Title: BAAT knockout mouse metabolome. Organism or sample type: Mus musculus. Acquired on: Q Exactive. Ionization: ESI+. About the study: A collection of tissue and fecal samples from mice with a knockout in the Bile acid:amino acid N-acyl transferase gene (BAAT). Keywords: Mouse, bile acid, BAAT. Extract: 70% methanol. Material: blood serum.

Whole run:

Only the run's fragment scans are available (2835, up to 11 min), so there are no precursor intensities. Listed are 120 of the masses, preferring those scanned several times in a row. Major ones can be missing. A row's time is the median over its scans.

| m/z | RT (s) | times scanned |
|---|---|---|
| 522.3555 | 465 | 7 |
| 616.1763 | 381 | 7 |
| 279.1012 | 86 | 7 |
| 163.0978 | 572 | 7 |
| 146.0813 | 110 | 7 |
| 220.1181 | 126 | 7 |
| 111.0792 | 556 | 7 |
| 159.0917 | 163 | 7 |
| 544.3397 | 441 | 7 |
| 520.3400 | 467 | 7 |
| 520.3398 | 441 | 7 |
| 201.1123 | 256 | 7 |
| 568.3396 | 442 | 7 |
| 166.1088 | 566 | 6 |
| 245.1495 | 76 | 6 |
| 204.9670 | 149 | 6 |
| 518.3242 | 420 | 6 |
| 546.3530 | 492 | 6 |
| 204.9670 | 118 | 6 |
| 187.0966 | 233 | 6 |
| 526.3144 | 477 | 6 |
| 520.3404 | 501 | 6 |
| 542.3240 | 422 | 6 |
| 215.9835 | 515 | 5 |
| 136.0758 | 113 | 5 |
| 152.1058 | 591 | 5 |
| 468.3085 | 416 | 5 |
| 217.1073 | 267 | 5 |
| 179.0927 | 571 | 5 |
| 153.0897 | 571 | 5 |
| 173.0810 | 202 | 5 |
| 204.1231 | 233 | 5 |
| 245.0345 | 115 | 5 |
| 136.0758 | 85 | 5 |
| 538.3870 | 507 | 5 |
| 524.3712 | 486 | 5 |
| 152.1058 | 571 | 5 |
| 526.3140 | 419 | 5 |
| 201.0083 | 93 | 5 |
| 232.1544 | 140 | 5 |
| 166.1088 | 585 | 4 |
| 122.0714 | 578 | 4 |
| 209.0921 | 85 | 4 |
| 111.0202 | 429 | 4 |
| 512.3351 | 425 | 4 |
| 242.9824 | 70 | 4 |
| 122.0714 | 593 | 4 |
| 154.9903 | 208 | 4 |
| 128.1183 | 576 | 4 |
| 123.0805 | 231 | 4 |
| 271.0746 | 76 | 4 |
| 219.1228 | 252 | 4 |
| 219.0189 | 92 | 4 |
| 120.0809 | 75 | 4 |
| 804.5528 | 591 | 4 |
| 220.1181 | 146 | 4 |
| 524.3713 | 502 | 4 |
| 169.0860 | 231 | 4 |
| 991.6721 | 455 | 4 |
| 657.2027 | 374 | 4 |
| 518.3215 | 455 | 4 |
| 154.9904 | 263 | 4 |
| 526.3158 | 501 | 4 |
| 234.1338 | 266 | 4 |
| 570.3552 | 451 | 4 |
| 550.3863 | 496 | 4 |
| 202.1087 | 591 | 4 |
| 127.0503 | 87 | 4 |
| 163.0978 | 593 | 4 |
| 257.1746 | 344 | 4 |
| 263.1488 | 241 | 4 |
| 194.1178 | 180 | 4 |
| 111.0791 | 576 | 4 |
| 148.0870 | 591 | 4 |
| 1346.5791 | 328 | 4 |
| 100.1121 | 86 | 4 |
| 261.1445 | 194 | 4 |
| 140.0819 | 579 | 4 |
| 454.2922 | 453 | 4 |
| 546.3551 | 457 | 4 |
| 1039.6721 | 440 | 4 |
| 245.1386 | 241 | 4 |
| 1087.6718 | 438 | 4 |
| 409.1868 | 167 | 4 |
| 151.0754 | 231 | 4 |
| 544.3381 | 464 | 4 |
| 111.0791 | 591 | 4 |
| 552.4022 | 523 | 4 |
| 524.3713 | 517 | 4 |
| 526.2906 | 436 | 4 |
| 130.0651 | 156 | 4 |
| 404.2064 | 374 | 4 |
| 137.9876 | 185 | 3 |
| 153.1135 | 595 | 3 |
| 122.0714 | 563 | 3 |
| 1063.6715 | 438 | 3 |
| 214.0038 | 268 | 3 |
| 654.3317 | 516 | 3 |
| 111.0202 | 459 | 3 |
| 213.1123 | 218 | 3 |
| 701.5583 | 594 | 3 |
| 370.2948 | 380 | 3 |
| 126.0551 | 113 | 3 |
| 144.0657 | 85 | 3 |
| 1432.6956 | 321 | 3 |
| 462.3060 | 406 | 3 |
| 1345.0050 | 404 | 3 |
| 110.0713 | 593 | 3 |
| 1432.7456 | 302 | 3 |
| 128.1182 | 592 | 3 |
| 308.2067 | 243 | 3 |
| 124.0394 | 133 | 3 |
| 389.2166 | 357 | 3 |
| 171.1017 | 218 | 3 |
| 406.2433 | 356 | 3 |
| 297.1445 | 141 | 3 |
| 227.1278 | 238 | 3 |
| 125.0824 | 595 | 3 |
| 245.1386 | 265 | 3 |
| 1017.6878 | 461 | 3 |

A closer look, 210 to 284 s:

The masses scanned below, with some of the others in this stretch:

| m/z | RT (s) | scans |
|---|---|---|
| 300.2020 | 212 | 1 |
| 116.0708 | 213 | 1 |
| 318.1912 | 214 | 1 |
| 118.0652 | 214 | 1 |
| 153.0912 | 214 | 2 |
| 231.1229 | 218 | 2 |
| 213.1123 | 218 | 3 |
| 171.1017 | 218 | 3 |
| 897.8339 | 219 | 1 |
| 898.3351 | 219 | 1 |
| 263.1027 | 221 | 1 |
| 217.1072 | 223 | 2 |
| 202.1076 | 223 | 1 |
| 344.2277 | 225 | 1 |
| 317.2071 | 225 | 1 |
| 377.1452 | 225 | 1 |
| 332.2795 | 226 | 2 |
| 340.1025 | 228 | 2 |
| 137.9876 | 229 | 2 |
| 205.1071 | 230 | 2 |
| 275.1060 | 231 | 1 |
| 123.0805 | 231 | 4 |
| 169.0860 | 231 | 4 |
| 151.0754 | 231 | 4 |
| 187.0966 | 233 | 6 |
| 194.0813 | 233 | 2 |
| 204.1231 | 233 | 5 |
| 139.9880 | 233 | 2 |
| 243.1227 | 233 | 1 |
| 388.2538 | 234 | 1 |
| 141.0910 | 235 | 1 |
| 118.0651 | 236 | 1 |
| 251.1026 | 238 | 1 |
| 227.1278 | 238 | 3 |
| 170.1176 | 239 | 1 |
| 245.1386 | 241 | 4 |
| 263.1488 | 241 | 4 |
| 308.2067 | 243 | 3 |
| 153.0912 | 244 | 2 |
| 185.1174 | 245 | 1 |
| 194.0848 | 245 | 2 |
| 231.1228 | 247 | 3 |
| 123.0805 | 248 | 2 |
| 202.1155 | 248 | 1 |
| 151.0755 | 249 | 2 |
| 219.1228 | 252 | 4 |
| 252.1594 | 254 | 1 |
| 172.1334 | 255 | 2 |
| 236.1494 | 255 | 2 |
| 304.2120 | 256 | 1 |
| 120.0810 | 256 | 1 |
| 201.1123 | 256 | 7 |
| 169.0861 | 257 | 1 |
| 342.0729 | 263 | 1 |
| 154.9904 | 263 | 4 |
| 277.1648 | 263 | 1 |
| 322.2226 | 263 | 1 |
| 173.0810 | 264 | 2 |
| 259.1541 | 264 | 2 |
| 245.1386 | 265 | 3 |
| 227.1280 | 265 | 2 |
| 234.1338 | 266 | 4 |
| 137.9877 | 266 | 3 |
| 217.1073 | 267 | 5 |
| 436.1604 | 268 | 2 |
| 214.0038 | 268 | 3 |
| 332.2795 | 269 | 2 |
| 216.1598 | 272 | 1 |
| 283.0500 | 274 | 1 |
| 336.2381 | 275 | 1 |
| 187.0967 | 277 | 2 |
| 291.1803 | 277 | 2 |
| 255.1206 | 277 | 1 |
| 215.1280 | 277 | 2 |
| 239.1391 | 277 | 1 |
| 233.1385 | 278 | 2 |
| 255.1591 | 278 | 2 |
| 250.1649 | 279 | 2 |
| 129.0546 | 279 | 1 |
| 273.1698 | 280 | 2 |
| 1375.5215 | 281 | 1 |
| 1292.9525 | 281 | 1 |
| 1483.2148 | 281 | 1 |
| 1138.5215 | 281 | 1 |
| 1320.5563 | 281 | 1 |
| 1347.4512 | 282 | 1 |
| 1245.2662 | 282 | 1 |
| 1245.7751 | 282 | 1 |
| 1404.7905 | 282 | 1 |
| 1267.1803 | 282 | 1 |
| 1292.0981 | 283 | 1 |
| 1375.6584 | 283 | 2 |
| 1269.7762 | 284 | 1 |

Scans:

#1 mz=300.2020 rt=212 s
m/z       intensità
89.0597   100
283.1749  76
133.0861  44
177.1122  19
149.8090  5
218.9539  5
C12H26O7, seen as [M+NH4]+; assigned to Hexaethylene glycol, OCCOCCOCCOCCOCCOCCO. Likely class: Organooxygen compounds.
Peak formulas, by exact mass: 89.0597 C4H9O2+ from *CCOCCO; 133.0861 C6H13O3+ from *CCOCCOCCO; 283.1749 C12H27O7+ (NH3 lost)
Candidates for C12H26O7 [M+NH4]+, with the chance of each: Hexaethylene glycol, OCCOCCOCCOCCOCCOCCO (0.94); other (0.06)

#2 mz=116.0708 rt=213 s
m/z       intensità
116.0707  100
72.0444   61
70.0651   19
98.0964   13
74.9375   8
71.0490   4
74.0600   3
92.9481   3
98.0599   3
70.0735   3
The ion is C5H10NO2+.
Peak formulas, by exact mass: 70.0651 C4H8N+ (CH2O2 lost); 71.0490 C4H7O+ (CH3NO lost); 72.0444 C3H6NO+ (C2H4O lost); 74.0600 C3H8NO+ (C2H2O lost); 98.0599 C5H8NO+ (H2O lost); 116.0707 precursor

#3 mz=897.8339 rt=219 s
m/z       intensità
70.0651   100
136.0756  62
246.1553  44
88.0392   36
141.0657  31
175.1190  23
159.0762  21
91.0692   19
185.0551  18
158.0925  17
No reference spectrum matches. No confident formula. Low-mass fragments fit 159.0762 C6H11N2O3+, 158.0925 C6H12N3O2+, 141.0657 C6H9N2O2+, 88.0392 C3H6NO2+, 70.0651 C4H8N+.

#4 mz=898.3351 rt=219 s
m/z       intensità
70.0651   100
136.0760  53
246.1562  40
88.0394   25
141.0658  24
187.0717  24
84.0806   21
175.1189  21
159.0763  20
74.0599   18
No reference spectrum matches. No confident formula. Low-mass fragments fit 159.0763 C6H11N2O3+, 141.0658 C6H9N2O2+, 88.0394 C3H6NO2+, 84.0806 C5H10N+, 74.0599 C3H8NO+, 70.0651 C4H8N+.

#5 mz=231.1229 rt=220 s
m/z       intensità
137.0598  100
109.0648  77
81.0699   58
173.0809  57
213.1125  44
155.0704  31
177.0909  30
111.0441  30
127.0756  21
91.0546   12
Ion formula probably C11H19O5+.
Peak formulas, by exact mass: 81.0699 C6H9+ (C5H10O5 lost); 91.0546 C7H7+; 109.0648 C7H9O+ (C4H10O4 lost); 111.0441 C6H7O2+ (C5H12O3 lost); 127.0756 C7H11O2+ (C4H8O3 lost); 137.0598 C8H9O2+; 155.0704 C8H11O3+ (C3H8O2 lost); 173.0809 C8H13O4+ (C3H6O lost); 177.0909 C11H13O2+ (3 H2O lost); 213.1125 C11H17O4+ (H2O lost)

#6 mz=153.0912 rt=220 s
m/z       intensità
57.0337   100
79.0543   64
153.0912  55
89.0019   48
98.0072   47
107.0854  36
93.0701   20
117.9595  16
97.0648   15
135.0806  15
The ion is C9H13O2+.
Peak formulas, by exact mass: 57.0337 C3H5O+ (C6H8O lost); 79.0543 C6H7+ (C3H6O2 lost); 93.0701 C7H9+ (C2H4O2 lost); 97.0648 C6H9O+ (C3H4O lost); 107.0854 C8H11+ (CH2O2 lost); 135.0806 C9H11O+ (H2O lost); 153.0912 precursor

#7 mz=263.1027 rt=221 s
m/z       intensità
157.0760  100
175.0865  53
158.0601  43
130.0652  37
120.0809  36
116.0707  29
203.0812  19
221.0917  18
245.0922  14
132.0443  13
C13H15N2O4+; most likely C13H14N2O4 as [M+H]+. No structure assigned. Likely class: Indoles and derivatives.
Peak formulas, by exact mass: 116.0707 C5H10NO2+ (C8H5NO2 lost); 130.0652 C9H8N+ (C4H7NO4 lost); 132.0443 C8H6NO+ (C5H9NO3 lost); 157.0760 C10H9N2+ (C3H6O4 lost); 158.0601 C10H8NO+ (C3H7NO3 lost); 175.0865 C10H11N2O+ (C3H4O3 lost); 203.0812 C11H11N2O2+ (C2H4O2 lost); 221.0917 C11H13N2O3+ (C2H2O lost); 245.0922 C13H13N2O3+ (H2O lost)
Candidates for C13H14N2O4 [M+H]+, with the chance of each: CC(=O)N1C(C(=O)O)CC2(O)c3ccccc3NC12 (0.40); 2-acetamido-3-(2-oxo-1,3-dihydroindol-3-yl)propanoic acid, CC(=O)NC(CC1C(=O)Nc2ccccc21)C(=O)O (0.16); other (0.44)

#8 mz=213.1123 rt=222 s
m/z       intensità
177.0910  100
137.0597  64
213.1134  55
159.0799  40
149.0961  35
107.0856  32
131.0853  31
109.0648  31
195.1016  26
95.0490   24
The ion is C11H17O4+.
Peak formulas, by exact mass: 95.0490 C6H7O+ (C5H10O3 lost); 107.0856 C8H11+ (C3H6O4 lost); 109.0648 C7H9O+ (C4H8O3 lost); 131.0853 C10H11+; 137.0597 C8H9O2+ (C3H8O2 lost); 149.0961 C10H13O+ (CH2O2 + H2O lost); 159.0799 C11H11O+ (3 H2O lost); 177.0910 C11H13O2+ (2 H2O lost); 195.1016 C11H15O3+ (H2O lost); 213.1134 precursor

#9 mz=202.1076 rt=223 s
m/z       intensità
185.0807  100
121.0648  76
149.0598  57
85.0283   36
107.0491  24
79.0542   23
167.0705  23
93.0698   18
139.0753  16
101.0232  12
The ion is C9H16NO4+.
Peak formulas, by exact mass: 79.0542 C6H7+ (C3H9NO4 lost); 85.0283 C4H5O2+ (C5H11NO2 lost); 93.0698 C7H9+ (C2H7NO4 lost); 101.0232 C4H5O3+ (C5H11NO lost); 107.0491 C7H7O+; 121.0648 C8H9O+; 139.0753 C8H11O2+ (CH5NO2 lost); 149.0598 C9H9O2+ (2 H2O + NH3 lost); 167.0705 C9H11O3+ (H2O + NH3 lost); 185.0807 C9H13O4+ (NH3 lost)

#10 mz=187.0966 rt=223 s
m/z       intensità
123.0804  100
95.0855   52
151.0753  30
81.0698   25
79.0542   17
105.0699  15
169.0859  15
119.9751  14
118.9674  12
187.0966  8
The ion is C9H15O4+.
Peak formulas, by exact mass: 79.0542 C6H7+ (C3H8O4 lost); 81.0698 C6H9+ (C3H6O4 lost); 95.0855 C7H11+ (C2H4O4 lost); 105.0699 C8H9+; 123.0804 C8H11O+ (CH2O2 + H2O lost); 151.0753 C9H11O2+ (2 H2O lost); 169.0859 C9H13O3+ (H2O lost); 187.0966 precursor

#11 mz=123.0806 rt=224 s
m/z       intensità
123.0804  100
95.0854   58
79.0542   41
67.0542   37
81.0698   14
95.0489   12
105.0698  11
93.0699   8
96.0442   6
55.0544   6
The ion is C8H11O+.
Peak formulas, by exact mass: 55.0544 C4H7+ (C4H4O lost); 67.0542 C5H7+ (C3H4O lost); 79.0542 C6H7+ (C2H4O lost); 81.0698 C6H9+ (C2H2O lost); 93.0699 C7H9+ (CH2O lost); 95.0489 C6H7O+ (C2H4 lost); 95.0854 C7H11+ (CO lost); 105.0698 C8H9+ (H2O lost); 123.0804 precursor

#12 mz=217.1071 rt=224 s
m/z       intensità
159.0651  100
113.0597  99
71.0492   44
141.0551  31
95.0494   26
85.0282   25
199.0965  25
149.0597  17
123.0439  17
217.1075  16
Ion formula probably C10H17O5+.
Peak formulas, by exact mass: 71.0492 C4H7O+ (C6H10O4 lost); 85.0282 C4H5O2+ (C6H12O3 lost); 95.0494 C6H7O+ (C4H10O4 lost); 113.0597 C6H9O2+ (C4H8O3 lost); 123.0439 C7H7O2+; 141.0551 C7H9O3+ (C3H8O2 lost); 149.0597 C9H9O2+; 159.0651 C7H11O4+ (C3H6O lost); 199.0965 C10H15O4+ (H2O lost); 217.1075 precursor

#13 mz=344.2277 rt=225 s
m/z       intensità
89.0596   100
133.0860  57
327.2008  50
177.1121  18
C14H30O8, seen as [M+NH4]+; assigned to heptaethylene glycol, OCCOCCOCCOCCOCCOCCOCCO. Likely class: Organooxygen compounds.
Peak formulas, by exact mass: 89.0596 C4H9O2+ from *CCOCCO; 133.0860 C6H13O3+ from *CCOCCOCCO; 177.1121 C8H17O4+ from *CCOCCOCCOCCO; 327.2008 C14H31O8+ (NH3 lost)
Candidates for C14H30O8 [M+NH4]+, with the chance of each: heptaethylene glycol, OCCOCCOCCOCCOCCOCCOCCO (0.96); other (0.04)

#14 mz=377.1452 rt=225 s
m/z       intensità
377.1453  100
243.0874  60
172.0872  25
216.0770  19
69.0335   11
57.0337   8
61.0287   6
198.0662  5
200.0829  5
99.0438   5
C17H20N4O6, seen as [M+H]+. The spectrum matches Riboflavin, Cc1cc2nc3c(=O)[nH]c(=O)nc-3n(CC(O)C(O)C(O)CO)c2cc1C (MSI level 2). Compound class: Organoheterocyclic compounds > Pteridines and derivatives.
Peak formulas, by exact mass: 57.0337 C3H5O+; 61.0287 C2H5O2+; 69.0335 C4H5O+; 99.0438 C5H7O2+; 172.0872 C10H10N3+; 198.0662 C11H8N3O+ (C6H13NO5 lost); 216.0770 C11H10N3O2+ (C6H11NO4 lost); 243.0874 C12H11N4O2+ from *n1c2nc(=O)[nH]c(=O)c-2nc2cc(C)c(C)cc21; 377.1453 precursor

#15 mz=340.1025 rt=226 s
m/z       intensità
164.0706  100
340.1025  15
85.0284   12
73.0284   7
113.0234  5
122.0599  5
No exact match. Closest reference: Acetaminophen glucuronide, CC(=O)Nc1ccc(OC2OC(C(=O)O)C(O)C(O)C2O)cc1 ([M+H]+ 328.1027), shifted by +12.0000 (+C). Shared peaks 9, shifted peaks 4. Formula C15H17NO8, [M+H]+. Treat the relationship as a lead only.
Peak formulas, by exact mass: 73.0284 C3H5O2+; 85.0284 C4H5O2+; 113.0234 C5H5O3+; 122.0599 C7H8NO+; 164.0706 C9H10NO2+ (C6H8O6 lost); 340.1025 precursor

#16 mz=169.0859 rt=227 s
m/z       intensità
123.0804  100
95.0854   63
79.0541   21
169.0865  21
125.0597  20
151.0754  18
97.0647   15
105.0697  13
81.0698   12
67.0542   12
The ion is C9H13O3+.
Peak formulas, by exact mass: 67.0542 C5H7+ (C4H6O3 lost); 79.0541 C6H7+ (C3H6O3 lost); 81.0698 C6H9+ (C3H4O3 lost); 95.0854 C7H11+ (C2H2O3 lost); 97.0647 C6H9O+ (C3H4O2 lost); 105.0697 C8H9+ (CH2O2 + H2O lost); 123.0804 C8H11O+ (CH2O2 lost); 125.0597 C7H9O2+ (C2H4O lost); 151.0754 C9H11O2+ (H2O lost); 169.0865 precursor

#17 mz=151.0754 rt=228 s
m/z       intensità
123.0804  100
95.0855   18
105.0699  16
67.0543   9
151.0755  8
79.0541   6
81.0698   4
The ion is C9H11O2+.
Peak formulas, by exact mass: 67.0543 C5H7+ (C4H4O2 lost); 79.0541 C6H7+ (C3H4O2 lost); 81.0698 C6H9+ (C3H2O2 lost); 95.0855 C7H11+ (C2O2 lost); 105.0699 C8H9+ (CH2O2 lost); 123.0804 C8H11O+ (CO lost); 151.0755 precursor

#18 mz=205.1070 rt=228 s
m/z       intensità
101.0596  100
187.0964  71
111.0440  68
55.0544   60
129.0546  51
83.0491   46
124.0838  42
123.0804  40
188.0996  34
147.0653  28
C9H17O5+; most likely C9H16O5 as [M+H]+. No structure assigned.
Peak formulas, by exact mass: 55.0544 C4H7+ (C5H10O5 lost); 83.0491 C5H7O+ (C4H10O4 lost); 101.0596 C5H9O2+ (C4H8O3 lost); 111.0440 C6H7O2+; 123.0804 C8H11O+; 129.0546 C6H9O3+ (C3H8O2 lost); 147.0653 C6H11O4+ (C3H6O lost); 187.0964 C9H15O4+ (H2O lost)

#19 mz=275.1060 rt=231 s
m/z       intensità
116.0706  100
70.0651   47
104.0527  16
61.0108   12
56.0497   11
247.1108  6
C11H19N2O4S+; most likely C11H18N2O4S as [M+H]+. No structure assigned. Likely class: Carboxylic acids and derivatives.
Peak formulas, by exact mass: 56.0497 C3H6N+; 61.0108 C2H5S+; 70.0651 C4H8N+; 104.0527 C4H10NS+ (C7H9NO4 lost); 116.0706 C5H10NO2+ (C6H9NO2S lost); 247.1108 C10H19N2O3S+ (CO lost)
Candidates for C11H18N2O4S [M+H]+, with the chance of each: CSCCC(NC=O)C(=O)N1CCCC1C(=O)O (in silico) (0.23); other (0.77)

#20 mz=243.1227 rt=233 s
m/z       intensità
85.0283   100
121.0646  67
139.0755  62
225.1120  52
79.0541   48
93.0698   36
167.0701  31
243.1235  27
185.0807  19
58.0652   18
The ion is C12H19O5+.
Peak formulas, by exact mass: 79.0541 C6H7+ (C6H12O5 lost); 85.0283 C4H5O2+ (C8H14O3 lost); 93.0698 C7H9+ (C5H10O5 lost); 121.0646 C8H9O+ (C4H10O4 lost); 139.0755 C8H11O2+ (C4H8O3 lost); 167.0701 C9H11O3+ (C3H8O2 lost); 185.0807 C9H13O4+ (C3H6O lost); 225.1120 C12H17O4+ (H2O lost); 243.1235 precursor

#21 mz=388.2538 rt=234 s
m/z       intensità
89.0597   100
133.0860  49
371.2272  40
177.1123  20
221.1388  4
C16H34O9, seen as [M+NH4]+; assigned to Octaethylene glycol, OCCOCCOCCOCCOCCOCCOCCOCCO. Likely class: Organooxygen compounds.
Peak formulas, by exact mass: 89.0597 C4H9O2+ from *CCOCCO; 133.0860 C6H13O3+ from *CCOCCOCCO; 177.1123 C8H17O4+ from *CCOCCOCCOCCO; 371.2272 C16H35O9+ (NH3 lost)
Candidates for C16H34O9 [M+NH4]+, with the chance of each: Octaethylene glycol, OCCOCCOCCOCCOCCOCCOCCOCCO (0.92); other (0.08)

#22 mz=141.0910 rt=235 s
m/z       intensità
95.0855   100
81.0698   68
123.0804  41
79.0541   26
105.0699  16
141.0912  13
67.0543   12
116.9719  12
The ion is C8H13O2+.
Peak formulas, by exact mass: 67.0543 C5H7+ (C3H6O2 lost); 79.0541 C6H7+ (C2H6O2 lost); 81.0698 C6H9+ (C2H4O2 lost); 95.0855 C7H11+ (CH2O2 lost); 105.0699 C8H9+ (2 H2O lost); 123.0804 C8H11O+ (H2O lost); 141.0912 precursor

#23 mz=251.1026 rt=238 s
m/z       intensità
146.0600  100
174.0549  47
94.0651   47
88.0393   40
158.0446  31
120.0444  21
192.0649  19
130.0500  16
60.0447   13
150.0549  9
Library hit: CC(=O)NC(CC(=O)c1ccccc1N)C(=O)O; C12H14N2O4; [M+H]+.
Peak formulas, by exact mass: 60.0447 C2H6NO+ (C10H9NO3 lost); 88.0393 C3H6NO2+ (C9H9NO2 lost); 94.0651 C6H8N+ from *c1ccccc1N; 120.0444 C7H6NO+ from *C(=O)c1ccccc1N; 130.0500 C5H8NO3+ from *CC(NC(C)=O)C(=O)O; 146.0600 C9H8NO+ (C3H7NO3 lost); 150.0549 C8H8NO2+ (C4H7NO2 lost); 158.0446 C6H8NO4+ from *C(=O)CC(NC(C)=O)C(=O)O; 174.0549 C10H8NO2+ (C2H7NO2 lost); 192.0649 C10H10NO3+ from *C(CC(=O)c1ccccc1N)C(=O)O

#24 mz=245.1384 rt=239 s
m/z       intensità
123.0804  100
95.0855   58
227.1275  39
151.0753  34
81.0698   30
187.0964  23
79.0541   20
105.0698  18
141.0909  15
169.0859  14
The ion is C12H21O5+.
Peak formulas, by exact mass: 79.0541 C6H7+ (C6H14O5 lost); 81.0698 C6H9+ (C6H12O5 lost); 95.0855 C7H11+ (C5H10O5 lost); 105.0698 C8H9+; 123.0804 C8H11O+ (C4H10O4 lost); 141.0909 C8H13O2+ (C4H8O3 lost); 151.0753 C9H11O2+; 169.0859 C9H13O3+ (C3H8O2 lost); 187.0964 C9H15O4+ (C3H6O lost); 227.1275 C12H19O4+ (H2O lost)

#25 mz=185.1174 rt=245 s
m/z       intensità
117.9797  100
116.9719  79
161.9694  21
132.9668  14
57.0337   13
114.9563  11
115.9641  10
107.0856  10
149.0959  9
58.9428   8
C10H17O3+; most likely C10H16O3 as [M+H]+. No structure assigned. Much of the strong signal is not assigned to this ion.

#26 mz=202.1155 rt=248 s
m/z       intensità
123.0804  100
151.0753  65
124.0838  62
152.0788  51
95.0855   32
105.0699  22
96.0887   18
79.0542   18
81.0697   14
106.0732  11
C10H17O4+; most likely C10H16O4 as [M+H]+. No structure assigned. What was isolated is the M+1 isotope of that ion.

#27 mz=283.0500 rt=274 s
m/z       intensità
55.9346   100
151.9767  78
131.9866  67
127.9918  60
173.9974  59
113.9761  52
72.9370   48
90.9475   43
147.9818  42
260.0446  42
Reads as inorganic or metal-containing ion.

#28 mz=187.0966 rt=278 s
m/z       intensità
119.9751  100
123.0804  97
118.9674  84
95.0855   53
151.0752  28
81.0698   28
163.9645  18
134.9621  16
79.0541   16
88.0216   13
C9H15O4+; most likely C9H14O4 as [M+H]+. No structure assigned.
Peak formulas, by exact mass: 79.0541 C6H7+ (C3H8O4 lost); 81.0698 C6H9+ (C3H6O4 lost); 95.0855 C7H11+ (C2H4O4 lost); 123.0804 C8H11O+ (CH2O2 + H2O lost); 151.0752 C9H11O2+ (2 H2O lost)

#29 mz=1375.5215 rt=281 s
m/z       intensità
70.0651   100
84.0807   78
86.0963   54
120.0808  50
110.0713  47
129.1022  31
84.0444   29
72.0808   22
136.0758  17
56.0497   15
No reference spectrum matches. No confident formula. Low-mass fragments fit 129.1022 C6H13N2O+, 110.0713 C5H8N3+, 86.0963 C5H12N+, 84.0807 C5H10N+, 84.0444 C4H6NO+, 72.0808 C4H10N+, 70.0651 C4H8N+, 56.0497 C3H6N+.

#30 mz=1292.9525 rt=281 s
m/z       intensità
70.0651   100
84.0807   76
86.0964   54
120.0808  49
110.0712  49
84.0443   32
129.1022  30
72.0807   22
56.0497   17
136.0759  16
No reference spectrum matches. No confident formula. Low-mass fragments fit 129.1022 C6H13N2O+, 110.0712 C5H8N3+, 86.0964 C5H12N+, 84.0807 C5H10N+, 84.0443 C4H6NO+, 72.0807 C4H10N+, 70.0651 C4H8N+, 56.0497 C3H6N+.

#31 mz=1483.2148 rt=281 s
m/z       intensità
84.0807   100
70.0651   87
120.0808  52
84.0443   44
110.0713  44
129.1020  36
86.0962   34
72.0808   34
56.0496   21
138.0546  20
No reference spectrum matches. No confident formula. Low-mass fragments fit 138.0546 C7H8NO2+, 129.1020 C6H13N2O+, 110.0713 C5H8N3+, 86.0962 C5H12N+, 84.0807 C5H10N+, 84.0443 C4H6NO+, 72.0808 C4H10N+, 70.0651 C4H8N+, 56.0496 C3H6N+.

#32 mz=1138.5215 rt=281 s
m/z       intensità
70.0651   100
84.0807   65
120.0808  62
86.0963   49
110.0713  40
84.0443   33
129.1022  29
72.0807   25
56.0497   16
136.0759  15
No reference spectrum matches. No confident formula. Low-mass fragments fit 129.1022 C6H13N2O+, 110.0713 C5H8N3+, 86.0963 C5H12N+, 84.0807 C5H10N+, 84.0443 C4H6NO+, 72.0807 C4H10N+, 70.0651 C4H8N+, 56.0497 C3H6N+.

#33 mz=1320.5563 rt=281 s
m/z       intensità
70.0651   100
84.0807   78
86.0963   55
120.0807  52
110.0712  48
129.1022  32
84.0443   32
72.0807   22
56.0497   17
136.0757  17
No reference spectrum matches. No confident formula. Low-mass fragments fit 129.1022 C6H13N2O+, 110.0712 C5H8N3+, 86.0963 C5H12N+, 84.0807 C5H10N+, 84.0443 C4H6NO+, 72.0807 C4H10N+, 70.0651 C4H8N+, 56.0497 C3H6N+.

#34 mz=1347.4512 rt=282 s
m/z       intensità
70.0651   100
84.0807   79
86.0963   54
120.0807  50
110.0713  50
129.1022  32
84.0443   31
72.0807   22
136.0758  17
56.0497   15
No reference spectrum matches. No confident formula. Low-mass fragments fit 129.1022 C6H13N2O+, 110.0713 C5H8N3+, 86.0963 C5H12N+, 84.0807 C5H10N+, 84.0443 C4H6NO+, 72.0807 C4H10N+, 70.0651 C4H8N+, 56.0497 C3H6N+.

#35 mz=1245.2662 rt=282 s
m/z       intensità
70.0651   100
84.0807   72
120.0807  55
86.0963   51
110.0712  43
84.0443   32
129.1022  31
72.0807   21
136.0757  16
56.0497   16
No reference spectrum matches. No confident formula. Low-mass fragments fit 129.1022 C6H13N2O+, 110.0712 C5H8N3+, 86.0963 C5H12N+, 84.0807 C5H10N+, 84.0443 C4H6NO+, 72.0807 C4H10N+, 70.0651 C4H8N+, 56.0497 C3H6N+.

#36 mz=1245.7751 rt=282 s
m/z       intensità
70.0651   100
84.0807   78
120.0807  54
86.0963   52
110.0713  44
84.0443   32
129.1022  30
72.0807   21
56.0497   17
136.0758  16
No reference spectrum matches. No confident formula. Low-mass fragments fit 129.1022 C6H13N2O+, 110.0713 C5H8N3+, 86.0963 C5H12N+, 84.0807 C5H10N+, 84.0443 C4H6NO+, 72.0807 C4H10N+, 70.0651 C4H8N+, 56.0497 C3H6N+.

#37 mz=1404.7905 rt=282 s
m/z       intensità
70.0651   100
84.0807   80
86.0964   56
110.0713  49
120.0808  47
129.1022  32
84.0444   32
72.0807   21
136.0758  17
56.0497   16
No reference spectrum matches. No confident formula. Low-mass fragments fit 129.1022 C6H13N2O+, 110.0713 C5H8N3+, 86.0964 C5H12N+, 84.0807 C5H10N+, 84.0444 C4H6NO+, 72.0807 C4H10N+, 70.0651 C4H8N+, 56.0497 C3H6N+.

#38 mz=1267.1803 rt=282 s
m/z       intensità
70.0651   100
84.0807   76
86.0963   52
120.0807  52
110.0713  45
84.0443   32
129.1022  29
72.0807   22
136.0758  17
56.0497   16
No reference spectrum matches. No confident formula. Low-mass fragments fit 129.1022 C6H13N2O+, 110.0713 C5H8N3+, 86.0963 C5H12N+, 84.0807 C5H10N+, 84.0443 C4H6NO+, 72.0807 C4H10N+, 70.0651 C4H8N+, 56.0497 C3H6N+.

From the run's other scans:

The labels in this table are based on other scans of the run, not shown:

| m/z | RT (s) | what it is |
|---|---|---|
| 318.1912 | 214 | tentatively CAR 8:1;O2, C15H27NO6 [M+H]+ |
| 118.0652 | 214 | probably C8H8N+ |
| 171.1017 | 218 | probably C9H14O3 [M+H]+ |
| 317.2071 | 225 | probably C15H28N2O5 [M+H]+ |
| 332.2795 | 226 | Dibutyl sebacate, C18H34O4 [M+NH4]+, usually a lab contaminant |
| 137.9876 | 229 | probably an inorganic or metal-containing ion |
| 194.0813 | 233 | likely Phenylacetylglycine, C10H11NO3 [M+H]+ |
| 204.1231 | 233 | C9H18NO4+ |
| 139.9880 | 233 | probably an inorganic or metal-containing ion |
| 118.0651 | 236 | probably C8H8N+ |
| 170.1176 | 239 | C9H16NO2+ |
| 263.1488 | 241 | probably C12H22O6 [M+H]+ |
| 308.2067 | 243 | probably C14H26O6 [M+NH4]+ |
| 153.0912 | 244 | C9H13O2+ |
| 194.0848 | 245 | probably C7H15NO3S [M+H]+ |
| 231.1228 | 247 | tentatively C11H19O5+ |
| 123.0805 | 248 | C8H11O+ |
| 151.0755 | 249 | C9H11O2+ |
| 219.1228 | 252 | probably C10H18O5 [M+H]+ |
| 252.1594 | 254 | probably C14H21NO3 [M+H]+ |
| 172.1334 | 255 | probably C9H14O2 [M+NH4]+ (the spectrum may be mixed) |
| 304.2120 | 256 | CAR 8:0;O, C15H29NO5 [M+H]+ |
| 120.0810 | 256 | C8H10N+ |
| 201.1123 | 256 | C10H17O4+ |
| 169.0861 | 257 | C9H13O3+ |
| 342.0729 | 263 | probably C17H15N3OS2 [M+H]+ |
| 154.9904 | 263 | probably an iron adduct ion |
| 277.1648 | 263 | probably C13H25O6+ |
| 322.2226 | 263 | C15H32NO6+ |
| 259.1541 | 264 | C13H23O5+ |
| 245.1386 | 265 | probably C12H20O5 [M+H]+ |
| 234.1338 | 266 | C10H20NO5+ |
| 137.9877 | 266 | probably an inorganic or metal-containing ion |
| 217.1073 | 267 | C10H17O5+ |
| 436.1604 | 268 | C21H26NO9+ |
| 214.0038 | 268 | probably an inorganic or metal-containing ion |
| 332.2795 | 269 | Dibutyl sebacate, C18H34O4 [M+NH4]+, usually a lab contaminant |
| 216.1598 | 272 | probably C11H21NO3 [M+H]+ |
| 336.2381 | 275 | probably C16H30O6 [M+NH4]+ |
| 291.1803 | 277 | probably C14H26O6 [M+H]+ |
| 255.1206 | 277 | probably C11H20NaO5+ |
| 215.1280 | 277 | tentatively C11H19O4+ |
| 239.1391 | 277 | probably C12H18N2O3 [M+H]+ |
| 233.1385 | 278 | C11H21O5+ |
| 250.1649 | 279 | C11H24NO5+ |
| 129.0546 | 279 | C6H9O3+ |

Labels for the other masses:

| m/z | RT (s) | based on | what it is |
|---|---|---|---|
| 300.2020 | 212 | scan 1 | Hexaethylene glycol, C12H26O7 [M+NH4]+, usually a lab contaminant |
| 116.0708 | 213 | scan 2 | C5H10NO2+ |
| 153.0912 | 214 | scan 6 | C9H13O2+ |
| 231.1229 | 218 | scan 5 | tentatively C11H19O5+ |
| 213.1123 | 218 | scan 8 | C11H17O4+ |
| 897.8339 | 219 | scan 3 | unknown |
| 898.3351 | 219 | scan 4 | unknown |
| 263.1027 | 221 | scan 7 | probably C13H14N2O4 [M+H]+ |
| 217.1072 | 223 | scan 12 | tentatively C10H17O5+ |
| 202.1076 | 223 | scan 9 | C9H16NO4+ |
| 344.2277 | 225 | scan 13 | heptaethylene glycol, C14H30O8 [M+NH4]+, usually a lab contaminant |
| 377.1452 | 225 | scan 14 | putatively Riboflavin, C17H20N4O6 [M+H]+ |
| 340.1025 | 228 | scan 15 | probably C15H17NO8 [M+H]+ |
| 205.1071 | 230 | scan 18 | probably C9H16O5 [M+H]+ |
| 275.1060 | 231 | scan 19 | probably C11H18N2O4S [M+H]+ |
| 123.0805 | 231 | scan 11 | C8H11O+ |
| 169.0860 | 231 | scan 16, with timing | probably [M+H-2H2O]+ of the molecule that gives 205.1071 (C9H16O5) |
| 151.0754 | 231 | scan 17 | C9H11O2+ |
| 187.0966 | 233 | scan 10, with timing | probably [M+H-H2O]+ of the molecule that gives 205.1071 (C9H16O5) |
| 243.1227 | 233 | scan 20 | C12H19O5+ |
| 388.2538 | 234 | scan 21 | Octaethylene glycol, C16H34O9 [M+NH4]+, usually a lab contaminant |
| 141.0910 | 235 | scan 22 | C8H13O2+ |
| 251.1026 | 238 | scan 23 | putatively CC(=O)NC(CC(=O)c1ccccc1N)C(=O)O, C12H14N2O4 [M+H]+ |
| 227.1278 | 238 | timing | probably [M+H-2H2O]+ of the molecule that gives 263.1488 (C12H22O6) |
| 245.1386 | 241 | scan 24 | C12H21O5+ |
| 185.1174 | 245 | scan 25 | probably C10H16O3 [M+H]+ (the spectrum may be mixed) |
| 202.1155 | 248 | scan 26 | perhaps an isotope peak of C10H17O4+ |
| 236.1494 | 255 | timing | probably [M+NH4]+ of the molecule that gives 219.1228 (C10H18O5) |
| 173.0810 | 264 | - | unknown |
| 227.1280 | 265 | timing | probably [M+H-H2O]+ of the molecule that gives 245.1386 (C12H20O5) |
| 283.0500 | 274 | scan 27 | probably an inorganic or metal-containing ion |
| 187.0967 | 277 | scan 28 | probably C9H14O4 [M+H]+ |
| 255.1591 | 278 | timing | probably [M+H-2H2O]+ of the molecule that gives 291.1803 (C14H26O6) |
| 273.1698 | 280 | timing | probably [M+H-H2O]+ of the molecule that gives 291.1803 (C14H26O6) |
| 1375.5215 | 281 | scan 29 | unknown |
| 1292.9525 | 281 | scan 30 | unknown |
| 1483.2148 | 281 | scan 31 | unknown |
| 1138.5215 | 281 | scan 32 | unknown |
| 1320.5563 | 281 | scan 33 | unknown |
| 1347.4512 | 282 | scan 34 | unknown |
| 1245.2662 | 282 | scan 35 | unknown |
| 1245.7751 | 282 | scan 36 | unknown |
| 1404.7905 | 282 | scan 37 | unknown |
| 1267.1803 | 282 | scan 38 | unknown |
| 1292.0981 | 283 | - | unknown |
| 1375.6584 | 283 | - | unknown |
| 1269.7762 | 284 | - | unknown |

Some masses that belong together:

- At 230 s, 3 masses probably come from one molecule, C9H16O5: 205.1071 [M+H]+, 187.0966 [M+H-H2O]+ and 169.0860 [M+H-2H2O]+.
- At 241 s, 2 masses probably come from one molecule, C12H22O6: 263.1488 [M+H]+ and 227.1278 [M+H-2H2O]+.
- At 252 s, 2 masses probably come from one molecule, C10H18O5: 219.1228 [M+H]+ and 236.1494 [M+NH4]+.
- At 265 s, 2 masses probably come from one molecule, C12H20O5: 245.1386 [M+H]+ and 227.1280 [M+H-H2O]+.
- At 277 s, 3 masses probably come from one molecule, C14H26O6: 291.1803 [M+H]+, 273.1698 [M+H-H2O]+ and 255.1591 [M+H-2H2O]+.